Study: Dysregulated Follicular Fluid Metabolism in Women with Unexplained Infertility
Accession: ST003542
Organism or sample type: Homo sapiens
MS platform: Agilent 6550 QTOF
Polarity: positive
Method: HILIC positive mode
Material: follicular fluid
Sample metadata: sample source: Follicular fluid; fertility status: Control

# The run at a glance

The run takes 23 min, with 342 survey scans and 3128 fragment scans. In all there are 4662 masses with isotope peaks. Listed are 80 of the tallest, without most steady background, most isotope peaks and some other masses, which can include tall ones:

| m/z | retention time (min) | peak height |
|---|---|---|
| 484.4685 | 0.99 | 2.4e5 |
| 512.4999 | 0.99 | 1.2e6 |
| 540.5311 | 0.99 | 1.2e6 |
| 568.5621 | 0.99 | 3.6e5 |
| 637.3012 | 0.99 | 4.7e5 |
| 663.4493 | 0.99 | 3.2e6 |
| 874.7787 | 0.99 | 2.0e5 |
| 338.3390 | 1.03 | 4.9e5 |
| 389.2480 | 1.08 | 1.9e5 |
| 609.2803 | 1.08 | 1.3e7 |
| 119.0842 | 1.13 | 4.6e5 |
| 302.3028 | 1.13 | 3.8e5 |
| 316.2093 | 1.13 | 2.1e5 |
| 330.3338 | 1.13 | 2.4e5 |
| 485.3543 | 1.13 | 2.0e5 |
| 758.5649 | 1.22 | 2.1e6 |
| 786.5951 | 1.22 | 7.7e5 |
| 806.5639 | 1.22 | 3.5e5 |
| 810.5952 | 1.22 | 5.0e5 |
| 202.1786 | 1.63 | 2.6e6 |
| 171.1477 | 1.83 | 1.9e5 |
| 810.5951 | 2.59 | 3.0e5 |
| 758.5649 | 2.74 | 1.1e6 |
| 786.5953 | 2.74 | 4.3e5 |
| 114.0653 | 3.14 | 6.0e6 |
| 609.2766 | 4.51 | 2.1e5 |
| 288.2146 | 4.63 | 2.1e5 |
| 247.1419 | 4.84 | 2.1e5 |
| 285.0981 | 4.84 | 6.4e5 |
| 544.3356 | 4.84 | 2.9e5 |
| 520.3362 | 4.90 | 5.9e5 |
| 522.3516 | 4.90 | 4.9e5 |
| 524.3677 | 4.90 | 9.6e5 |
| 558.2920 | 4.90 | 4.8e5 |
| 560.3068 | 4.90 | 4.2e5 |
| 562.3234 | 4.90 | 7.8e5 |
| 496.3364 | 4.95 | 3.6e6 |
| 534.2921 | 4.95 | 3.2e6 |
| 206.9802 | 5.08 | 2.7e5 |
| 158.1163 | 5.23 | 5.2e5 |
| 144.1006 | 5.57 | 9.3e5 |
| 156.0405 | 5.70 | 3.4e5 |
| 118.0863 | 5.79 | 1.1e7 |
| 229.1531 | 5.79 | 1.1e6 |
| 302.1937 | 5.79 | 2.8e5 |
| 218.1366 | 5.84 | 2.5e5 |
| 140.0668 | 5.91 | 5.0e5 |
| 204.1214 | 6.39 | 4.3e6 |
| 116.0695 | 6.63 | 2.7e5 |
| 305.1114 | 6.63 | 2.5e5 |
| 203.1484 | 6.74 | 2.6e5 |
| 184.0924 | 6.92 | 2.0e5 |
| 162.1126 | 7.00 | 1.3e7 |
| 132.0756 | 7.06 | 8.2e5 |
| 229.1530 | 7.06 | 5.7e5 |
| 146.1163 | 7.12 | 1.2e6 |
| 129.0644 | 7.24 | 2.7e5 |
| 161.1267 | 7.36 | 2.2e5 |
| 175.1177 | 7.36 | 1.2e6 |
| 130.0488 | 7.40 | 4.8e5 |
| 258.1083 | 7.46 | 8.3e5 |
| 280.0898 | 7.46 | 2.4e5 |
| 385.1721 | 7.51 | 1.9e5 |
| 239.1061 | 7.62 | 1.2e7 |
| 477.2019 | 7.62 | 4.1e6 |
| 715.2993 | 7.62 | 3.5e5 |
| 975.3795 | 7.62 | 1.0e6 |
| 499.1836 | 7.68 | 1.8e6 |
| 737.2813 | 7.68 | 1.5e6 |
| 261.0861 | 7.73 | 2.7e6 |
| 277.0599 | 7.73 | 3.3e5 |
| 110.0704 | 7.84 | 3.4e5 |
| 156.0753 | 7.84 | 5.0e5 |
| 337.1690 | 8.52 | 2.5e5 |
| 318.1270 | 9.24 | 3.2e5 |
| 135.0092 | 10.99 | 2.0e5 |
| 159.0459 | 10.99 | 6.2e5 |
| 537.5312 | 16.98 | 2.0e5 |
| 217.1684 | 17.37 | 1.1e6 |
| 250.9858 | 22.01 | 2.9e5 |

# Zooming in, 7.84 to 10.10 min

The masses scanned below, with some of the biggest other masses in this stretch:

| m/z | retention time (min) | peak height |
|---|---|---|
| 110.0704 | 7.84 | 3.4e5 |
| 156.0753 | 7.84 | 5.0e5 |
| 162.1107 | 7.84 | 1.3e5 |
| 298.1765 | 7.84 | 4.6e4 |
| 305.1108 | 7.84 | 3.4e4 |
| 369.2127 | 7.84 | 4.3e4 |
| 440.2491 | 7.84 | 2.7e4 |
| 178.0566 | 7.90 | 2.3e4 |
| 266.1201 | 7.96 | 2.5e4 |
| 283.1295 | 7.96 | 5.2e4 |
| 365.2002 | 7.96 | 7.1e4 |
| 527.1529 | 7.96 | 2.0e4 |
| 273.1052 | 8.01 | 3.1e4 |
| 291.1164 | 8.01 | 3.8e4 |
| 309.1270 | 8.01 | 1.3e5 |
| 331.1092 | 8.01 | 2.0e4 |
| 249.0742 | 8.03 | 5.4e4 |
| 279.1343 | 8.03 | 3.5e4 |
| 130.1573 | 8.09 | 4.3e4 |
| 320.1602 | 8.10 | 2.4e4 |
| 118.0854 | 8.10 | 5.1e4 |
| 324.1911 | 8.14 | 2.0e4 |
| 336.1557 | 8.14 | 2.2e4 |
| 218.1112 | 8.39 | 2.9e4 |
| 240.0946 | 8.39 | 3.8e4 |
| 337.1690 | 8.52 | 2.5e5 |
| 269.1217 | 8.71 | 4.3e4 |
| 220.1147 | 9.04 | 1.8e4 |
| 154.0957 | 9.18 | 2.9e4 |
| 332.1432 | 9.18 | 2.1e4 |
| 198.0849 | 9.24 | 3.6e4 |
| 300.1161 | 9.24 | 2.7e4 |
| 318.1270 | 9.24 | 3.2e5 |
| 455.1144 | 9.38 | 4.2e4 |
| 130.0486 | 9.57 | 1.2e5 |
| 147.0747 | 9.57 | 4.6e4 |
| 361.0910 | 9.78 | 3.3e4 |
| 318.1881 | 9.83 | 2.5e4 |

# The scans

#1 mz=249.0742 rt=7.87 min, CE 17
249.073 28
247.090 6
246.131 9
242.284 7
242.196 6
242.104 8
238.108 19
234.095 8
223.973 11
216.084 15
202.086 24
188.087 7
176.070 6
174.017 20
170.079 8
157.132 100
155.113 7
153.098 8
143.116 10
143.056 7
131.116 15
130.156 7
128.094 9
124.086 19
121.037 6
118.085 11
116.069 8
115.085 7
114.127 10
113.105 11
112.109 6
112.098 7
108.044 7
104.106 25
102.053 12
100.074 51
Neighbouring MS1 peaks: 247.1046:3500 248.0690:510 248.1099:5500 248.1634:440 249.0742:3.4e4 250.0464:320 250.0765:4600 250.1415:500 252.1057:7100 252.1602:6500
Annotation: Low-mass fragments fit 118.085 C5H12NO2+, 116.069 C5H10NO2+, 115.085 C5H11N2O+, 108.044 C6H6NO+, 104.106 C5H14NO+. Often a marker: 104.106 (choline); isomers are possible.

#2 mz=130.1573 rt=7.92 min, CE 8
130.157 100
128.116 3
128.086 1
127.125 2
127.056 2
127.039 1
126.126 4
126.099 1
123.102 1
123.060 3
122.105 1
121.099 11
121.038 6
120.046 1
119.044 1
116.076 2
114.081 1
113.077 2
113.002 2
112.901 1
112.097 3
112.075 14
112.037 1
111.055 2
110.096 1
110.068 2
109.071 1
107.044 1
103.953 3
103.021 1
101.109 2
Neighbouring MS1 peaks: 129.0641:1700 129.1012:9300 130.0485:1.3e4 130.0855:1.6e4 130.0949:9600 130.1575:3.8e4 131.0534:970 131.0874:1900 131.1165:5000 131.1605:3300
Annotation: No confident match or formula. The spectrum may be mixed.

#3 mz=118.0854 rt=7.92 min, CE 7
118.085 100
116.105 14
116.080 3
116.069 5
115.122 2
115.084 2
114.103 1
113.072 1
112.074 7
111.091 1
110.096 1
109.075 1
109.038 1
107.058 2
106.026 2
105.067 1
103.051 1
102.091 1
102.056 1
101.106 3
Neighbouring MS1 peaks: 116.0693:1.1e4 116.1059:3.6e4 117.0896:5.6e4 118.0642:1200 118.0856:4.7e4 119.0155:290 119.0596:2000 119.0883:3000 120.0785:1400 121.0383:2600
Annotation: Ion formula C5H12NO2+; adduct and structure open.

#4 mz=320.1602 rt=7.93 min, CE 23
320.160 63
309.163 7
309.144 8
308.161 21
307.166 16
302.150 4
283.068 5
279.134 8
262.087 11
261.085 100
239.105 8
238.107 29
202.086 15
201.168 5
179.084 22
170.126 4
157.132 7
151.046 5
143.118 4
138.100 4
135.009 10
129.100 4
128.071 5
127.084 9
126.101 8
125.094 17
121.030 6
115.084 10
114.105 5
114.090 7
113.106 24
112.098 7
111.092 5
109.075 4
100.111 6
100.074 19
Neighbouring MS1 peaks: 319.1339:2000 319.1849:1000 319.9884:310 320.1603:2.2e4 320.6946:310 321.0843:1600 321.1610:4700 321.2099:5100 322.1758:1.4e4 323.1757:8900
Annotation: Likely metal adduct ion. Confidence 0.50.

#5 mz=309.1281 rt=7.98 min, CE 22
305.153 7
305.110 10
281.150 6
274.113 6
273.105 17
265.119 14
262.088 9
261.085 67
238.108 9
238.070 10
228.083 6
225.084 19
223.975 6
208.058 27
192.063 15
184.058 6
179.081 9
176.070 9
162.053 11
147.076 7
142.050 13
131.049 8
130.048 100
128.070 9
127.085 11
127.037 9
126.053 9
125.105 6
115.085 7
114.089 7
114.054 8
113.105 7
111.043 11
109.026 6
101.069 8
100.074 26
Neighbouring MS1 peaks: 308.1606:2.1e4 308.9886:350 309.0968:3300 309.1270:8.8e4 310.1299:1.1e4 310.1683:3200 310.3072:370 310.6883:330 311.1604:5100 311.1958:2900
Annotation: Tentatively NC(=O)CCC(NCC(=O)C(O)C(O)C(O)CO)C(=O)O or a related isomer (C11H20N2O8, [M+H]+). Confidence 0.51. Likely class: Carboxylic acids and derivatives.
Structure candidates for C11H20N2O8 [M+H]+, most likely first:
- NC(=O)CCC(NCC(=O)C(O)C(O)C(O)CO)C(=O)O, p=0.31
- other, p=0.69
Fragment ions:
- 273.105 = C11H17N2O6+
- 238.070 = C11H12NO5+
- 225.084 = C10H13N2O4+
- 208.058 = C10H10NO4+
- 192.063 = C10H10NO3+
- 147.076 = C5H11N2O3+
- 142.050 = C6H8NO3+
- 130.048 = C5H8NO3+
- 128.070 = C6H10NO2+
- 127.085 = C6H11N2O+
- 126.053 = C6H8NO2+
- 114.054 = C5H8NO2+
- 111.043 = C6H7O2+
- 101.069 = C4H9N2O+
- 100.074 = C5H10NO+

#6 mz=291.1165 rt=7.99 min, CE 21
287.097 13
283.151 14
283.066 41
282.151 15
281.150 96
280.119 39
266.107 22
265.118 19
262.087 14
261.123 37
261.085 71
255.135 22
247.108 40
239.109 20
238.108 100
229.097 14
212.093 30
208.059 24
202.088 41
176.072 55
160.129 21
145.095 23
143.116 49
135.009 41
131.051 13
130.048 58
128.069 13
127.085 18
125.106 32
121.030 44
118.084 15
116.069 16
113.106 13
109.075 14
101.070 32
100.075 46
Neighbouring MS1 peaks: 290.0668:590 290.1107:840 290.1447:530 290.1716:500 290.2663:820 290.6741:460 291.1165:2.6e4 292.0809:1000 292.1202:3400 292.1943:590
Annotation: Ion formula C11H19N2O7+; adduct and structure open. Another ion of the same compound would help confirm this.

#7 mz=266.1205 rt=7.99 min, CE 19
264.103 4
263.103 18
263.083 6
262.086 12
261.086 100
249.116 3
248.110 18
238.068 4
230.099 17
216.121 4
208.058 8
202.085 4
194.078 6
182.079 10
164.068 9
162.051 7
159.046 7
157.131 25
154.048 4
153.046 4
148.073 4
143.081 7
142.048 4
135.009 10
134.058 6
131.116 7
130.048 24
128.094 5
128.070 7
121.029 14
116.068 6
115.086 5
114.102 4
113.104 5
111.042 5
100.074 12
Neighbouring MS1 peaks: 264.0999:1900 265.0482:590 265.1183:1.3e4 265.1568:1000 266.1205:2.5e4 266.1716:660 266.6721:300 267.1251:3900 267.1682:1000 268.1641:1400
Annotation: Ion formula probably C10H20NO7+. A better scan would help confirm this.

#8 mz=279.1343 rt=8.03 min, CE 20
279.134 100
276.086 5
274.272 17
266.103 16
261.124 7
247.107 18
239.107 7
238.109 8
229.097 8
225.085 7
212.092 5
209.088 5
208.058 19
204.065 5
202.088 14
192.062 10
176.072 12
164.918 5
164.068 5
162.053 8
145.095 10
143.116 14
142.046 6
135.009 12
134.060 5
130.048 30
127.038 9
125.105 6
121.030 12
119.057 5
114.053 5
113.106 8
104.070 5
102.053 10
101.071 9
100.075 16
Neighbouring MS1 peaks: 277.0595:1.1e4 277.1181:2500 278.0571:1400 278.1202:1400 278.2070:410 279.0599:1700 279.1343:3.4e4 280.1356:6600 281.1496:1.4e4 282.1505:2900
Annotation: Precursor loses H2O to 261.124, CH4O to 247.107. Low-mass fragments fit 145.095 C6H13N2O2+, 130.048 C5H8NO3+, 114.053 C5H8NO2+, 113.106 C6H13N2+, 104.070 C4H10NO2+, 101.071 C4H9N2O+.

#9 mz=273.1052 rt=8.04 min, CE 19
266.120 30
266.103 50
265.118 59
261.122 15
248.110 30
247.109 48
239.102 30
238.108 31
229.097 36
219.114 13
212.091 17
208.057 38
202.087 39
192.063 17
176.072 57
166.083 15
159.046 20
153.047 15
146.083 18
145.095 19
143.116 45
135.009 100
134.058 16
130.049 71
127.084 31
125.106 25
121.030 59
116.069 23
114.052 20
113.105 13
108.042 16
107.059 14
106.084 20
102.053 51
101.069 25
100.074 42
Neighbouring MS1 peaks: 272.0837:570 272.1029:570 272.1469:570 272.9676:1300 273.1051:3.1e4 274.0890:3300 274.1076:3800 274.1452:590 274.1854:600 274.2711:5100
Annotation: Comes out with scan 5, which has this ion among its fragments, so it may be a piece broken off in the ion source. Without that clue: Ion formula probably C11H17N2O6+. Another ion of the same compound would help confirm this.

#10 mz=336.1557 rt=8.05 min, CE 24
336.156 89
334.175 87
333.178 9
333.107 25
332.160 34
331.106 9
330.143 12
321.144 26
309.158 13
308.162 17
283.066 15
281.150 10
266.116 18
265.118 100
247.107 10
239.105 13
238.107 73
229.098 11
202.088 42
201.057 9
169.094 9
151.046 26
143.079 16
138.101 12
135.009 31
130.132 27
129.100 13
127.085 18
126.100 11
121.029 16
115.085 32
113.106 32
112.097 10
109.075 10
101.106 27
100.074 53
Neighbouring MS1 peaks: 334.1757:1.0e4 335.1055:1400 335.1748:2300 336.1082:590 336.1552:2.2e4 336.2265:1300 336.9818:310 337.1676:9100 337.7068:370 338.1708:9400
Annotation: Precursor loses CO to 308.162. Low-mass fragments fit 138.101 C7H12N3+, 115.085 C5H11N2O+, 113.106 C6H13N2+, 109.075 C6H9N2+, 101.106 C5H13N2+.

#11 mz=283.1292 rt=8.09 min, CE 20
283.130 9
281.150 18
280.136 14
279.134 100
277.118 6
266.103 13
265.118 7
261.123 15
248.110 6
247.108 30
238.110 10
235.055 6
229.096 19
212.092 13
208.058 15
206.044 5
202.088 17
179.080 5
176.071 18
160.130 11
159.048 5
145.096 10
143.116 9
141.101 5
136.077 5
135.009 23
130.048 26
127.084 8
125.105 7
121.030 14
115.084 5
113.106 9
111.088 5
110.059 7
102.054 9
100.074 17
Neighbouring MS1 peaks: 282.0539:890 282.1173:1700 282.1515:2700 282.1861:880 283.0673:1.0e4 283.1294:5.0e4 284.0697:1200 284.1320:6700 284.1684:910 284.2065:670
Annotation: Ion formula probably C10H23N2O5S+. A better scan would help confirm this.

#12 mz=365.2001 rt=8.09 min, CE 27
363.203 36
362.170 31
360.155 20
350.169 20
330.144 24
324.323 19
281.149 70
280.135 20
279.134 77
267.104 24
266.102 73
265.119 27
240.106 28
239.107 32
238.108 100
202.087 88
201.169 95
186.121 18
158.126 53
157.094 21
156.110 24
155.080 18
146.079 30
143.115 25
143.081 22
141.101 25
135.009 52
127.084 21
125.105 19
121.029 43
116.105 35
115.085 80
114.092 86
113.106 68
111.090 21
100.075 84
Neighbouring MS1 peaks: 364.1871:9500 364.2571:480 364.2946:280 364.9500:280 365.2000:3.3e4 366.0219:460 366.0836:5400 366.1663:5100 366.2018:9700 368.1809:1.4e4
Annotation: Low-mass fragments fit 115.085 C5H11N2O+, 113.106 C6H13N2+, 111.090 C6H11N2+.

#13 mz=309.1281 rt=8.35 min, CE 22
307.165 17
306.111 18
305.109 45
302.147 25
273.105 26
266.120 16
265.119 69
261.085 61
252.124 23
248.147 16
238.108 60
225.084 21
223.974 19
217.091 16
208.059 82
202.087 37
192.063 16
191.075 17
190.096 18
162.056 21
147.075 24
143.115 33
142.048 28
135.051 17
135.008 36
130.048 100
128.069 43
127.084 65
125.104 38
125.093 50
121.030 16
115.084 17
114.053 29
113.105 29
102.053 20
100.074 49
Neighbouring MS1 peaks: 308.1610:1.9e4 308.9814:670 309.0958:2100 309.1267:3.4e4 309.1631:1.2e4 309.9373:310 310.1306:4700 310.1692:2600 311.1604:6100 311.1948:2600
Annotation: Ion formula C11H21N2O8+; adduct and structure open. A better scan would help confirm this.

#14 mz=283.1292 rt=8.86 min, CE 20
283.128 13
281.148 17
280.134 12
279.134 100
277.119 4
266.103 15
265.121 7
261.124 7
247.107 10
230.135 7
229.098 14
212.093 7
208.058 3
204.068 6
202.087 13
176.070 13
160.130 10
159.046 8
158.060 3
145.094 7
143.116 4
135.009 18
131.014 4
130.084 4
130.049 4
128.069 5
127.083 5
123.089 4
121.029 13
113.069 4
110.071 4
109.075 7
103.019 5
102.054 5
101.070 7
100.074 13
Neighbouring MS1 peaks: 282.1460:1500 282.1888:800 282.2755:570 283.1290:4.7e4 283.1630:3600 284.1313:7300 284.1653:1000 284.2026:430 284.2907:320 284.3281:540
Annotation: Likely metal adduct ion. Confidence 0.54.

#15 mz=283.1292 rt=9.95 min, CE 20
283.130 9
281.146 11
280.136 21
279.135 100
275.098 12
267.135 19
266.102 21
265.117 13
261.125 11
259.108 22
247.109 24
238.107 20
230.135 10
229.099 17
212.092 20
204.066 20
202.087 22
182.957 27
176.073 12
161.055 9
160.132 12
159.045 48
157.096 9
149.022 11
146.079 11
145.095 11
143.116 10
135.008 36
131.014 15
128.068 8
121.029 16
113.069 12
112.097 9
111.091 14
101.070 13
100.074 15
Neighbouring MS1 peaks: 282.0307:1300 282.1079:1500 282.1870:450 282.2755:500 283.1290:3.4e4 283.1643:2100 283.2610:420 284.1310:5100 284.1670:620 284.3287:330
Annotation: Likely metal adduct ion. Confidence 0.54.

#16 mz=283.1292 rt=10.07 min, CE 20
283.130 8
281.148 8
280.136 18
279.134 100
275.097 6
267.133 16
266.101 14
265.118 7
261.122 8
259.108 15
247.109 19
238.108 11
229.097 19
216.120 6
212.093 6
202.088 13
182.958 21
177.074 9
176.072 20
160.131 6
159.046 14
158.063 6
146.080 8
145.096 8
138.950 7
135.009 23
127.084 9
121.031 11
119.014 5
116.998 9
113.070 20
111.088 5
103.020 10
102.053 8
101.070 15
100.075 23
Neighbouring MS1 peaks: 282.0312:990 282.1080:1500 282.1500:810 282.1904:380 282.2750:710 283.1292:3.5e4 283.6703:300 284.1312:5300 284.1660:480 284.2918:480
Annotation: Likely metal adduct ion. Confidence 0.54.

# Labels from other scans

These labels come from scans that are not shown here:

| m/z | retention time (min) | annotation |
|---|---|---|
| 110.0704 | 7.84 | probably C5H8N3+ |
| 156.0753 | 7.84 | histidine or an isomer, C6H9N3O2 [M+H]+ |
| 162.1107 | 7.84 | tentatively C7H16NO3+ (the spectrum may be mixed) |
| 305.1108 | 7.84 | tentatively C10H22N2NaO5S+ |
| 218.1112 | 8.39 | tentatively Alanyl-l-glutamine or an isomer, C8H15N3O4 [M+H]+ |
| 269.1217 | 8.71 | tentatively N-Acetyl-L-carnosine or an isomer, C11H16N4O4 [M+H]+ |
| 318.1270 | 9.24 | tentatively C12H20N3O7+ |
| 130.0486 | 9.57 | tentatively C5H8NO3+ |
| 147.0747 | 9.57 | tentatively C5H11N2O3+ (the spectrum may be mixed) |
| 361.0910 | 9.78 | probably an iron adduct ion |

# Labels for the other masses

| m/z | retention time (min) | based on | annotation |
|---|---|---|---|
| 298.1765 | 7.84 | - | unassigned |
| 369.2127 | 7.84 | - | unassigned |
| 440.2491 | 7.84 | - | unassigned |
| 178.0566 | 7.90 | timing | probably [M+Na]+ of the molecule that gives 156.0753 (histidine or an isomer) |
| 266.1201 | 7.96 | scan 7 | tentatively C10H20NO7+ |
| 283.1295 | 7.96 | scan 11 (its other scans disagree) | tentatively C10H23N2O5S+ |
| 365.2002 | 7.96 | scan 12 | unassigned |
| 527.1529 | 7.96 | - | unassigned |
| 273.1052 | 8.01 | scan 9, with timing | C11H17N2O6+, probably an in-source fragment of the molecule that gives 309.1270 (tentatively NC(=O)CCC(NCC(=O)C(O)C(O)C(O)CO)C(=O)O or an isomer) |
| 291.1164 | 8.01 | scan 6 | probably C11H19N2O7+ |
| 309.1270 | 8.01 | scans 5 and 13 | tentatively NC(=O)CCC(NCC(=O)C(O)C(O)C(O)CO)C(=O)O or an isomer, C11H20N2O8 [M+H]+ |
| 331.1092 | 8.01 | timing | probably [M+Na]+ of the molecule that gives 309.1270 (tentatively NC(=O)CCC(NCC(=O)C(O)C(O)C(O)CO)C(=O)O or an isomer) |
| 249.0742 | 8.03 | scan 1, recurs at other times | unassigned (perhaps background, or a peak's tail) |
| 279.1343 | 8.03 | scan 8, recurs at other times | unassigned (perhaps background, or a peak's tail) |
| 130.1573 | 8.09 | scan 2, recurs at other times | unassigned (perhaps background, or a peak's tail) |
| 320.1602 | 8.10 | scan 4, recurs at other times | probably a metal adduct ion (perhaps background, or a peak's tail) |
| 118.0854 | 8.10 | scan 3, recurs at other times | probably C5H12NO2+ (perhaps background, or a peak's tail) |
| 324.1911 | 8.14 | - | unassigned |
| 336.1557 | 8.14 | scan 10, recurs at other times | unassigned (perhaps background, or a peak's tail) |
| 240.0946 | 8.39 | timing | probably [M+Na]+ of the molecule that gives 218.1112 (tentatively Alanyl-l-glutamine or an isomer) |
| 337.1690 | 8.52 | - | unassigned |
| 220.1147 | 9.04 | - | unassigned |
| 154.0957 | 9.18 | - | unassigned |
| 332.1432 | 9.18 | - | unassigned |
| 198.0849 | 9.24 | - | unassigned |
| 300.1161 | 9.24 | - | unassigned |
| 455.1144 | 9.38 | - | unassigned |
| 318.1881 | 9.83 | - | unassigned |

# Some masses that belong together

- At 7.84 min, 2 masses probably come from one molecule, histidine or an isomer (C6H9N3O2): 156.0753 [M+H]+ and 178.0566 [M+Na]+.
- At 8.01 min, 3 masses probably come from one molecule, tentatively NC(=O)CCC(NCC(=O)C(O)C(O)C(O)CO)C(=O)O or an isomer (C11H20N2O8): 309.1270 [M+H]+, 331.1092 [M+Na]+ and 273.1052 fragment.
- At 8.39 min, 2 masses probably come from one molecule, tentatively Alanyl-l-glutamine or an isomer (C8H15N3O4): 218.1112 [M+H]+ and 240.0946 [M+Na]+.